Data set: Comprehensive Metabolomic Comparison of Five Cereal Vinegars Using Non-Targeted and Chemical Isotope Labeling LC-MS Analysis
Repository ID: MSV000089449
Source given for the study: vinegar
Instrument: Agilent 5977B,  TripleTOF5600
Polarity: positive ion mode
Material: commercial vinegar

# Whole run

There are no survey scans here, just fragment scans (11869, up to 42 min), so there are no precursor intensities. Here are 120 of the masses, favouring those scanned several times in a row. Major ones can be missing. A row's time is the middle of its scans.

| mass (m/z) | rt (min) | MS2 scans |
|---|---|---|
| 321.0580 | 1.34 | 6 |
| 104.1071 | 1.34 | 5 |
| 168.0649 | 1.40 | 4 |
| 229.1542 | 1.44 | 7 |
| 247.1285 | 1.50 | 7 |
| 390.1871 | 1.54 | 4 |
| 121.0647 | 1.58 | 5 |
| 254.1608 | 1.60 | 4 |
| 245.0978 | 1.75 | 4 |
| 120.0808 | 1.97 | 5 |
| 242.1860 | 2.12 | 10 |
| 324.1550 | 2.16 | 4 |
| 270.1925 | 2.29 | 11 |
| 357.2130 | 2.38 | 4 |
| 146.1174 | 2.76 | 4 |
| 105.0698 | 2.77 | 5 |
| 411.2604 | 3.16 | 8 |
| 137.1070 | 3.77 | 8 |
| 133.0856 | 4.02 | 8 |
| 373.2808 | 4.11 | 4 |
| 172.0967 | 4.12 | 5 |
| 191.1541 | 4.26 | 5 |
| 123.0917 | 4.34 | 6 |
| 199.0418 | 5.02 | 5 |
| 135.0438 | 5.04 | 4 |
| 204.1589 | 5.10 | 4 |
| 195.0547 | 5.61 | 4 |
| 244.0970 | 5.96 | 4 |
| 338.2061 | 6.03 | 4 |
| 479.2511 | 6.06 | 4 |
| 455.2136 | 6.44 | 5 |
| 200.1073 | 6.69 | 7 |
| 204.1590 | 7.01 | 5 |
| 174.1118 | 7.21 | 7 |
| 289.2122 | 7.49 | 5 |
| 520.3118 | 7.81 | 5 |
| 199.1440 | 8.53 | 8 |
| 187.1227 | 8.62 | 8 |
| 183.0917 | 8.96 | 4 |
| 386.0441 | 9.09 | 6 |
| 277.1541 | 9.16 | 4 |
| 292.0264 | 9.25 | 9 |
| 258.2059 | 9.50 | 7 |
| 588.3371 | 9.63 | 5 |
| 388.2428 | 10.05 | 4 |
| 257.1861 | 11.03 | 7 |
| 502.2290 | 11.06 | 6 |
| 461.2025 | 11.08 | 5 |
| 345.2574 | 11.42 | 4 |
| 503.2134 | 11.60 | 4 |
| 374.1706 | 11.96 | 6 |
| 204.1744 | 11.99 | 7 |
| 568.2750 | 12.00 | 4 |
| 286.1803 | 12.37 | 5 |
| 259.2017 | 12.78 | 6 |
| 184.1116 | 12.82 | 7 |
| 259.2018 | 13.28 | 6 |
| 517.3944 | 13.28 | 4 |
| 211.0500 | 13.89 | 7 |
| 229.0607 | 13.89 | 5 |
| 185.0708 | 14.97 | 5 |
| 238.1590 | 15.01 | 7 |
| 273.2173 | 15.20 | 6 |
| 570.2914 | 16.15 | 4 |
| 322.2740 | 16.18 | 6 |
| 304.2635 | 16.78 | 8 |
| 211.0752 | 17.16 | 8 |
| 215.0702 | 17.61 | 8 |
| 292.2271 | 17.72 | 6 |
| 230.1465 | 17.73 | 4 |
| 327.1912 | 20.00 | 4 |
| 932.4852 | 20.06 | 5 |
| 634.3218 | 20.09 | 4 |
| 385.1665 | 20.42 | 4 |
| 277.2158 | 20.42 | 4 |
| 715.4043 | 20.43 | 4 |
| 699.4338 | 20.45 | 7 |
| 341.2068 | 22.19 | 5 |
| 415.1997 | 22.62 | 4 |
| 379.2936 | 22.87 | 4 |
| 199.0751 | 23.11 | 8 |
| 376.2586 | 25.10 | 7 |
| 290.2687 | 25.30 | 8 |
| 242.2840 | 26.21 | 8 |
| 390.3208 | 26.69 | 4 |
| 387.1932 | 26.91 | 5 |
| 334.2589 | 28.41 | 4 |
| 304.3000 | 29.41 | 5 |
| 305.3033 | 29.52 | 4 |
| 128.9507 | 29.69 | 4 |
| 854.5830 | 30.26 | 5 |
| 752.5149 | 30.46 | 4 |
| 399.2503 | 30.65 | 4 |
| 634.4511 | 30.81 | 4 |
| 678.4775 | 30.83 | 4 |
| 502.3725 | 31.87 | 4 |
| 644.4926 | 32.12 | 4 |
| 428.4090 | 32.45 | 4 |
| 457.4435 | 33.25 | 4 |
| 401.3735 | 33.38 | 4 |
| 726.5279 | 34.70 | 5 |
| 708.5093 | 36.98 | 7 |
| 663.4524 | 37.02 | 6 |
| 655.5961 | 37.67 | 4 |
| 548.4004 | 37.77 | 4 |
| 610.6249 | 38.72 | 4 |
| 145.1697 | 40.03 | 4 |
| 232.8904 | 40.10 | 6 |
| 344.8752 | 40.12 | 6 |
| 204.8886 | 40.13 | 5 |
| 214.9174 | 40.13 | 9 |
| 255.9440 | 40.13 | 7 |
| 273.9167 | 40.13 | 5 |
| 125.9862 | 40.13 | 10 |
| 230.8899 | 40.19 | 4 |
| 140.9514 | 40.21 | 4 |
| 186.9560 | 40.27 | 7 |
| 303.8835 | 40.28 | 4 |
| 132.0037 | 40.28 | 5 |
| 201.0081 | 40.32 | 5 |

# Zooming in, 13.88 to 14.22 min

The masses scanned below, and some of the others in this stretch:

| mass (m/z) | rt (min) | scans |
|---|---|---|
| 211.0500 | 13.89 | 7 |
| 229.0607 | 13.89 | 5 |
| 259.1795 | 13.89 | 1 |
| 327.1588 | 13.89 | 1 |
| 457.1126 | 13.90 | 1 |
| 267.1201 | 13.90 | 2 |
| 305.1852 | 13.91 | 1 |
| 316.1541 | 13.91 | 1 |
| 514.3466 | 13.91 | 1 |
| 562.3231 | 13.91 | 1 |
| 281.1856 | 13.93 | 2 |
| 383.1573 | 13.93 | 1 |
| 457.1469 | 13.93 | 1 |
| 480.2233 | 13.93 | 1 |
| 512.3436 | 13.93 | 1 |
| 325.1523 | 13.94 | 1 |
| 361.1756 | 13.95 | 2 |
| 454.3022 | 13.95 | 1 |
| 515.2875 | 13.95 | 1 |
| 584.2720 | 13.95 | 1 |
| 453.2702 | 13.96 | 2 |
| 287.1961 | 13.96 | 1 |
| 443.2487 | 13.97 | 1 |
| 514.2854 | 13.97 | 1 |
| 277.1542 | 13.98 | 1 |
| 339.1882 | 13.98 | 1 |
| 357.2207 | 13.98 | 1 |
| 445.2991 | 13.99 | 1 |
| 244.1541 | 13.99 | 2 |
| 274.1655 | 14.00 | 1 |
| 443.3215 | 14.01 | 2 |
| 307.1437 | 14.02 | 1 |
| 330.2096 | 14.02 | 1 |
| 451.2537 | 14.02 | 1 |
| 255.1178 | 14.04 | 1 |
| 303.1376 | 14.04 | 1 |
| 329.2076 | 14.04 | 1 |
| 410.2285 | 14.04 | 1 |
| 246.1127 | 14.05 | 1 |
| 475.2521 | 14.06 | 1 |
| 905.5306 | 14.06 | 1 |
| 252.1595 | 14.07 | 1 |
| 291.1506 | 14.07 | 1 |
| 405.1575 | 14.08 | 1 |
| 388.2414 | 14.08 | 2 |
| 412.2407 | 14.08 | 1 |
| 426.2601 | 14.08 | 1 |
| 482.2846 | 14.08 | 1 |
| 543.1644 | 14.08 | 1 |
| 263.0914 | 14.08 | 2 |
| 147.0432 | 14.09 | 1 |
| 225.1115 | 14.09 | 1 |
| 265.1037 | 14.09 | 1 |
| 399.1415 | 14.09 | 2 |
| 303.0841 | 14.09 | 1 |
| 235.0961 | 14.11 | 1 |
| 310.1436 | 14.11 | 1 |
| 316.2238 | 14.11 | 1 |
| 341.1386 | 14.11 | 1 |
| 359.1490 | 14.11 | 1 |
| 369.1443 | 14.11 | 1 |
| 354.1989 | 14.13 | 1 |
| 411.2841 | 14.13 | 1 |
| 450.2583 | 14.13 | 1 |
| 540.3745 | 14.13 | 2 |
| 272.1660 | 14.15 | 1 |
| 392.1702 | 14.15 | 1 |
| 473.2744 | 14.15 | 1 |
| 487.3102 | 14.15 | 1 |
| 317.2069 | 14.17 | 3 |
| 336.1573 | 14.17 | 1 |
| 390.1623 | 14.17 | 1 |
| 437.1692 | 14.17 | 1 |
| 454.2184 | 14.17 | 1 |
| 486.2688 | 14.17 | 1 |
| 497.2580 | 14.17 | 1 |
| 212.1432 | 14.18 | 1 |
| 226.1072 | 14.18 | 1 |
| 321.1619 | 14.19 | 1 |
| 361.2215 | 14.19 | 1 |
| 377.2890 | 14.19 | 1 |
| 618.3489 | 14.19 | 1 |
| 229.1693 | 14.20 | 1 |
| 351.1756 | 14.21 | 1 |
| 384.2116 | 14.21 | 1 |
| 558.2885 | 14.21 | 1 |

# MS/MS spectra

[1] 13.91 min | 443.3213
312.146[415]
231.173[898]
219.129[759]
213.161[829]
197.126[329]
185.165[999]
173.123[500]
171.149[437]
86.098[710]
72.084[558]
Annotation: Ion formula probably C22H43N4O5+.

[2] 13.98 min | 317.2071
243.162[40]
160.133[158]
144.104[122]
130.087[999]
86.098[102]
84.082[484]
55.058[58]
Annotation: Low-mass fragments fit 84.082 C5H10N+. Often a marker: 84.082 (lysine or pipecolate immonium); isomers are possible. Candidate ion formulas, none certain: C15H29N2O5+ 0.16. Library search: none.

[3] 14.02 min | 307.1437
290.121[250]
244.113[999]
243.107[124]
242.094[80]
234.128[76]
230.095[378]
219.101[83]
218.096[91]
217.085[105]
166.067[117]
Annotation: Fragment formulas: 244.113 C18H14N+, 234.128 C17H16N+, 230.095 C17H12N+, 218.096 C16H12N+. Likely formula C19H18N2O2 ([M+H]+, ion C19H19N2O2+). Estimated probability 0.95.
Structure candidates for C19H18N2O2 [M+H]+, most likely first:
  0.20 O=C(O)C1Cc2c([nH]c3ccccc23)C(Cc2ccccc2)N1
  0.03 CC1(c2ccccc2)NC(C(=O)O)Cc2c1[nH]c1ccccc21
  0.77 something else

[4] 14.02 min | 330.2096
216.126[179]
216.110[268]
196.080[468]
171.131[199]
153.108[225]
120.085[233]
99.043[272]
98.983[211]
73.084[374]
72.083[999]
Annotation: Composition C16H29N2O5+; not identified further. The selected precursor is its M+1 isotope peak.

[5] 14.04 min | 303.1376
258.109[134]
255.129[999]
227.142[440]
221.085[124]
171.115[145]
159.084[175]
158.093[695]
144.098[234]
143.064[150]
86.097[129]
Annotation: Low-mass fragments fit 86.097 C5H12N+. No formula scored well. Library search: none.

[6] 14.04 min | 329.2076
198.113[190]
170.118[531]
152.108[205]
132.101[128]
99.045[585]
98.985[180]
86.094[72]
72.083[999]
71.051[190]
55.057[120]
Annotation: Fragments: 198.113 C10H16NO3+, 170.118 C9H16NO2+, 152.108 C9H14NO+, 99.045 C5H7O2+. Likely formula C16H28N2O5 ([M+H]+, ion C16H29N2O5+). Estimated probability 0.86. Class: Carboxylic acids and derivatives.
Structure candidates for C16H28N2O5 [M+H]+, most likely first:
  0.17 CC(=O)CCC(=O)NC(C(=O)NC(CC(C)C)C(=O)O)C(C)C (in silico)
  0.83 something else

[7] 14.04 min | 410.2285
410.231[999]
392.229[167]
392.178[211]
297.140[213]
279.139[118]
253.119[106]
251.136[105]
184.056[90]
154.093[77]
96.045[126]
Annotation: No formula scored well. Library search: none.

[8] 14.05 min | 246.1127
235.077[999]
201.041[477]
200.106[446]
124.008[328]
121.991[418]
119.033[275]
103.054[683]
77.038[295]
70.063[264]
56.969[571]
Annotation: Assigned product ions: 200.106 C13H14NO+, 103.054 C8H7+. Ion formula probably C14H16NO3+. Much of the strong signal is not assigned to this ion.

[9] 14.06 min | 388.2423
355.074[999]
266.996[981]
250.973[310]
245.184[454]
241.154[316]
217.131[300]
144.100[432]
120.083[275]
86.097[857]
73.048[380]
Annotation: Low-mass fragments fit 86.097 C5H12N+. Often a marker: 86.097 (leucine or isoleucine immonium); isomers are possible. No formula scored well. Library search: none.

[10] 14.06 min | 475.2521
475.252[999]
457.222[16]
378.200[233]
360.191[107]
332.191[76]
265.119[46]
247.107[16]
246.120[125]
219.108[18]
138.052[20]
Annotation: Likely formula C22H36N4O6 ([M+Na]+, ion C22H36N4NaO6+). Estimated probability 0.95. Class: Polypeptides.

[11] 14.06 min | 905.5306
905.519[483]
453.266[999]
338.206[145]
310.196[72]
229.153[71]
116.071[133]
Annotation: Appears at about the same time as scan 10, and together they fit one molecule, C22H36N4O6, as [M+Na]+ there and [2M+H]+ here. The ion is then C44H73N8O12+.

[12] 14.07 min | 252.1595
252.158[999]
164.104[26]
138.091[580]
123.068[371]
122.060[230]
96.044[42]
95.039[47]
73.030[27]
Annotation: Peaks explained: 138.091 C8H12NO+, 122.060 C7H8NO+, 96.044 C5H6NO+. Likely formula C14H21NO3 ([M+H]+, ion C14H22NO3+). Estimated probability 0.92.

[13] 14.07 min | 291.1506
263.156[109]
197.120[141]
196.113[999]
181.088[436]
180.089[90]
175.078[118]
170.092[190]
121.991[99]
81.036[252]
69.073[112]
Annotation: Mass differences fit CO to 263.156. Candidate ion formulas, none certain: C19H19N2O+ 0.12. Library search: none.

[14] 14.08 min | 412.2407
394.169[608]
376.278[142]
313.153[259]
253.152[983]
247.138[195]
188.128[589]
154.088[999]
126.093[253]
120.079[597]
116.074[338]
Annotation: No formula scored well. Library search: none.

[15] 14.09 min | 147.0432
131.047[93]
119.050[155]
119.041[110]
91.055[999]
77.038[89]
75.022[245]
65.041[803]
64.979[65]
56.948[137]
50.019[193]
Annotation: Low-mass fragments fit 91.055 C7H7+, 77.038 C6H5+. Often a marker: 91.055 (benzyl or tropylium); isomers are possible. No formula scored well. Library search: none.

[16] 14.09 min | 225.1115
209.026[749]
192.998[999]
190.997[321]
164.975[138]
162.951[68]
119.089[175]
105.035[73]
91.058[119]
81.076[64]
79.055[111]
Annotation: Mass differences fit C6H10O4 to 79.055. Ion formula probably C12H17O4+. This spectrum alone may not be enough to confirm it. Much of the strong signal is not assigned to this ion.

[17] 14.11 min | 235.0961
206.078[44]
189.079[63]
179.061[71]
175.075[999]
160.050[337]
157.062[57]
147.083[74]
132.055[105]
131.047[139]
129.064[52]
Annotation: Composition C13H15O4+; not identified further. Estimated probability 0.97.

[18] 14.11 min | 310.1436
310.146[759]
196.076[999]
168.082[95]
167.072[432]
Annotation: Composition C19H20NO3+; not identified further. Estimated probability 0.98.

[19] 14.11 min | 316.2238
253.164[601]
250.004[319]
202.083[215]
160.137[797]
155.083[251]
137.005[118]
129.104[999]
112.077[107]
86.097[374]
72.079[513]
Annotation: Low-mass fragments fit 112.077 C6H10NO+, 86.097 C5H12N+. Often a marker: 86.097 (leucine or isoleucine immonium); isomers are possible. No formula scored well. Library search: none.

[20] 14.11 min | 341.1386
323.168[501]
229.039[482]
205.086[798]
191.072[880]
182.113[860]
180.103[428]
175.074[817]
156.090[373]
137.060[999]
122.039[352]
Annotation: No formula scored well. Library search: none.

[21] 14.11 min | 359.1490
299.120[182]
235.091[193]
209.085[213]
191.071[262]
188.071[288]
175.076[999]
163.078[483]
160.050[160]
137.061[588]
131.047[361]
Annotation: No formula scored well. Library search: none.

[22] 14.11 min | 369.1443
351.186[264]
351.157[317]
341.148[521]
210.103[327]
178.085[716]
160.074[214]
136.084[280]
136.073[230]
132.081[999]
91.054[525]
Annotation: Low-mass fragments fit 132.081 C9H10N+, 91.054 C7H7+. Often a marker: 91.054 (benzyl or tropylium); isomers are possible. Candidate ion formulas, none certain: C20H21N2O5+ 0.42. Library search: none.

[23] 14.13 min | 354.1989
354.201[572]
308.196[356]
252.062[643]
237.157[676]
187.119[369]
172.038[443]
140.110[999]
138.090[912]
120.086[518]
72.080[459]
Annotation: Mass differences fit CH2O2 to 308.196. No formula scored well. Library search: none.

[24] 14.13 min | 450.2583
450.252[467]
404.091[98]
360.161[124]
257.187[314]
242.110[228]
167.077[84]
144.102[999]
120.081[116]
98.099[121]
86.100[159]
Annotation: Low-mass fragments fit 120.081 C8H10N+. No formula scored well. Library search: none.

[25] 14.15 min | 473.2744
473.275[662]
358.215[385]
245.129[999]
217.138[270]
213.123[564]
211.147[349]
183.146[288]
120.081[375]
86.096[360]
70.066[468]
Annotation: Low-mass fragments fit 120.081 C8H10N+, 86.096 C5H12N+, 70.066 C4H8N+. Often a marker: 120.081 (phenylalanine immonium), 86.096 (leucine or isoleucine immonium), 70.066 (proline immonium); isomers are possible. No formula scored well. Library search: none.

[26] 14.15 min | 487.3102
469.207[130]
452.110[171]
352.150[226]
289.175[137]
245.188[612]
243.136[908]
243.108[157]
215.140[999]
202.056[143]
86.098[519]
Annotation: No formula scored well. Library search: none.

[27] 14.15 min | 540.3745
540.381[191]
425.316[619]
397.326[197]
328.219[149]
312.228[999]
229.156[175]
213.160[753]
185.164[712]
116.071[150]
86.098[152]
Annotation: Likely formula C27H49N5O6 ([M+H]+, ion C27H50N5O6+). Estimated probability 0.97.

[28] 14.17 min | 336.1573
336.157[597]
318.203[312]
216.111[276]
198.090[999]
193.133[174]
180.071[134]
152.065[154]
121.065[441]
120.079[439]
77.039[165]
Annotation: Low-mass fragments fit 77.039 C6H5+. No formula scored well. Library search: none.

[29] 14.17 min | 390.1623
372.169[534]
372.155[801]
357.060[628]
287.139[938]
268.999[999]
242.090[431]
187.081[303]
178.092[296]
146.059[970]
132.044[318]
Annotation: Mass differences fit H2O to 372.155. No formula scored well. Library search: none.

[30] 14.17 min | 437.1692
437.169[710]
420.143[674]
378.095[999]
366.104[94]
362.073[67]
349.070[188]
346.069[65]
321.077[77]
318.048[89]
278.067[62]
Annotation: Mass differences fit NH3 to 420.143, C3H9N to 378.095. No formula scored well. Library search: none.

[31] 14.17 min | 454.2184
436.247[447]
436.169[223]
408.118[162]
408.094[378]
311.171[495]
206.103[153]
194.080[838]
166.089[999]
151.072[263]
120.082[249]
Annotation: Low-mass fragments fit 120.082 C8H10N+. Often a marker: 120.082 (phenylalanine immonium); isomers are possible. No formula scored well. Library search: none.

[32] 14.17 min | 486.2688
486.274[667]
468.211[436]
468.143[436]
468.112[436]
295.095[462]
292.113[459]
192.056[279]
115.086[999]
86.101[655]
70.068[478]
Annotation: Low-mass fragments fit 115.086 C5H11N2O+. No formula scored well. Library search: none.

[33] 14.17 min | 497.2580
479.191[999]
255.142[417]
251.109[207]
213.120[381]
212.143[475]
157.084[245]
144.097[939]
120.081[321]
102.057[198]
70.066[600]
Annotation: Low-mass fragments fit 120.081 C8H10N+, 70.066 C4H8N+. Often a marker: 120.081 (phenylalanine immonium), 70.066 (proline immonium); isomers are possible. No formula scored well. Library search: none.

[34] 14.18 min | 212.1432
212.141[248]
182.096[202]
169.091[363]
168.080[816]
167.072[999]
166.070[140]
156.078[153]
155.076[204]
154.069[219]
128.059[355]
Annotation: Composition C15H18N+; not identified further. Another ion of the same compound would help confirm this.

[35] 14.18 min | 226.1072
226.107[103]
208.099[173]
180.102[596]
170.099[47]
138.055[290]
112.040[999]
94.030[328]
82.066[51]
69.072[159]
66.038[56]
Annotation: Likely formula C11H15NO4 ([M+H]+, ion C11H16NO4+). Estimated probability 0.98. Class: Carboxylic acids and derivatives.

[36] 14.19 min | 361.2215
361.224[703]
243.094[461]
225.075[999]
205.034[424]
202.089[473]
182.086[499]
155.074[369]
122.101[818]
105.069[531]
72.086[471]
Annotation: No formula scored well. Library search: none.

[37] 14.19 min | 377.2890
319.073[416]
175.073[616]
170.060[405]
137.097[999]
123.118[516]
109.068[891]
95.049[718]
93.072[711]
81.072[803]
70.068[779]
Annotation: Low-mass fragments fit 123.118 C9H15+. No formula scored well. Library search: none.

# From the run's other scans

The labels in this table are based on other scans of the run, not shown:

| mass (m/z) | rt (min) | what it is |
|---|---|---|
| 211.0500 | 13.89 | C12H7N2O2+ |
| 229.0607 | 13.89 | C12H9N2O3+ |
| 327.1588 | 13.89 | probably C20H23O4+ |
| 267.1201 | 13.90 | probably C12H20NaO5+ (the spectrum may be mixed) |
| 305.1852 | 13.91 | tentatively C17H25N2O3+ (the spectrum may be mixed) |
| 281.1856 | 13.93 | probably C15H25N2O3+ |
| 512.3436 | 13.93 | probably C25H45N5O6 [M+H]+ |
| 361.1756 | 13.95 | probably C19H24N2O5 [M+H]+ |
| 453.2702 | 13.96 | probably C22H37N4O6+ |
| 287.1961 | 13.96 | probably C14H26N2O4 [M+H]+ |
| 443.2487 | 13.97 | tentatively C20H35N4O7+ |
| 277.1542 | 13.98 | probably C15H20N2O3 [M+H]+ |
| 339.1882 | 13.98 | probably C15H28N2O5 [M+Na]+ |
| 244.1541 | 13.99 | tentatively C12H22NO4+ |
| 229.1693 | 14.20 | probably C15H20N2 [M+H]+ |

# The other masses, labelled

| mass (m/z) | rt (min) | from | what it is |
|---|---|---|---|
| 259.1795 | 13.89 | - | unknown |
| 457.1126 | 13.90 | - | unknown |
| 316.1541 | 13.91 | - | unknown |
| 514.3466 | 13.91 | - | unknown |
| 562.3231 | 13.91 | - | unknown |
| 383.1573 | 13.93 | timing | probably [M+Na]+ of the molecule that gives 361.1756 (C19H24N2O5) |
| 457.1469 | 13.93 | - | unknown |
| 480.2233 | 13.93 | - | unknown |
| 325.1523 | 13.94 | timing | probably [M+K]+ of the molecule that gives 287.1961 (C14H26N2O4) |
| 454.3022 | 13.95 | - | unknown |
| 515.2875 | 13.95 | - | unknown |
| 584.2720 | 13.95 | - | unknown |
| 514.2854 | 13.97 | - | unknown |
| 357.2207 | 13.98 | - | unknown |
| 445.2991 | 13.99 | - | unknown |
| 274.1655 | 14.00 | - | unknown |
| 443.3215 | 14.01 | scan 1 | tentatively C22H43N4O5+ |
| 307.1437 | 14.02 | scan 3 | probably C19H18N2O2 [M+H]+ |
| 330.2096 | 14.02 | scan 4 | perhaps an isotope peak of C16H29N2O5+ |
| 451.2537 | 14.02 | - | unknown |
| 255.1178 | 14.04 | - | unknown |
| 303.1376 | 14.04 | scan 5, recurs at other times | unknown (perhaps background, or a peak's tail) |
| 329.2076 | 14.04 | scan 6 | probably C16H28N2O5 [M+H]+ |
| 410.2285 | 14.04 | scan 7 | unknown |
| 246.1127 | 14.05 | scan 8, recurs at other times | tentatively C14H16NO3+ (the spectrum may be mixed) (perhaps background, or a peak's tail) |
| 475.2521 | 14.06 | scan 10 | probably C22H36N4O6 [M+Na]+ |
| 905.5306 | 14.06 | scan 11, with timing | probably [2M+H]+ of the molecule that gives 475.2521 (C22H36N4O6) |
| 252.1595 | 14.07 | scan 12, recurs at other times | probably C14H21NO3 [M+H]+ (perhaps background, or a peak's tail) |
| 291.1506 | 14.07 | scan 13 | unknown |
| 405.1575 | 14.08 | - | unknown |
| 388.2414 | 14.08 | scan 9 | unknown |
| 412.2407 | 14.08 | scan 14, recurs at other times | unknown (perhaps background, or a peak's tail) |
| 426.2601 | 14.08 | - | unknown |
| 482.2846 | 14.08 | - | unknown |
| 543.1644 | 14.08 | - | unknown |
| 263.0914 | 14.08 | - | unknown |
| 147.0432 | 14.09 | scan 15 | unknown |
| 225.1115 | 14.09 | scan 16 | tentatively C12H17O4+ (the spectrum may be mixed) |
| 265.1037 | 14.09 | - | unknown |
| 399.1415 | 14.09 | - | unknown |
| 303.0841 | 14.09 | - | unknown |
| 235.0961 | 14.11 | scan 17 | C13H15O4+ |
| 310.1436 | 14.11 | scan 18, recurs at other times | C19H20NO3+ (perhaps background, or a peak's tail) |
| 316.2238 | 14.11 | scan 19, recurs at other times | unknown (perhaps background, or a peak's tail) |
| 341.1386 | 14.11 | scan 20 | unknown |
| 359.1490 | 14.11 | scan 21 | unknown |
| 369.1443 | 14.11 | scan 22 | unknown |
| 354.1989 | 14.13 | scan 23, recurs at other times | unknown (perhaps background, or a peak's tail) |
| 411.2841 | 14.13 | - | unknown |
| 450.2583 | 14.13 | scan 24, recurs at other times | unknown (perhaps background, or a peak's tail) |
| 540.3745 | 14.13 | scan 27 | probably C27H49N5O6 [M+H]+ |
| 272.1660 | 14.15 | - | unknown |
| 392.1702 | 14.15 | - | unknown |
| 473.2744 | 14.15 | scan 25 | unknown |
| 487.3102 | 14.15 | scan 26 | unknown |
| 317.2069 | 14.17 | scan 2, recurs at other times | unknown (perhaps background, or a peak's tail) |
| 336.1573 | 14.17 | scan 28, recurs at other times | unknown (perhaps background, or a peak's tail) |
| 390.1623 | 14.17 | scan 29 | unknown |
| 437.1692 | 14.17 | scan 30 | unknown |
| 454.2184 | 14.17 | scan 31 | unknown |
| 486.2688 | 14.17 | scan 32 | unknown |
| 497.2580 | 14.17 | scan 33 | unknown |
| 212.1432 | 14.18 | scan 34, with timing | probably [M+H-NH3]+ of the molecule that gives 229.1693 (C15H20N2) |
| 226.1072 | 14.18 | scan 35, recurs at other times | probably C11H15NO4 [M+H]+ (perhaps background, or a peak's tail) |
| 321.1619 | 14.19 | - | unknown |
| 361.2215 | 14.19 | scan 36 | unknown |
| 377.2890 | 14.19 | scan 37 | unknown |
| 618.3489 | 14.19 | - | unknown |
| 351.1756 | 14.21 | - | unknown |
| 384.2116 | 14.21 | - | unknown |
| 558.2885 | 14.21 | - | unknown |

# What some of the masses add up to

- At 13.95 min, 2 masses probably come from one molecule, C19H24N2O5: 361.1756 [M+H]+ and 383.1573 [M+Na]+.
- At 13.96 min, 2 masses probably come from one molecule, C14H26N2O4: 287.1961 [M+H]+ and 325.1523 [M+K]+.
- At 14.06 min, 2 masses probably come from one molecule, C22H36N4O6: 475.2521 [M+Na]+ and 905.5306 [2M+H]+.
- At 14.20 min, 2 masses probably come from one molecule, C15H20N2: 229.1693 [M+H]+ and 212.1432 [M+H-NH3]+.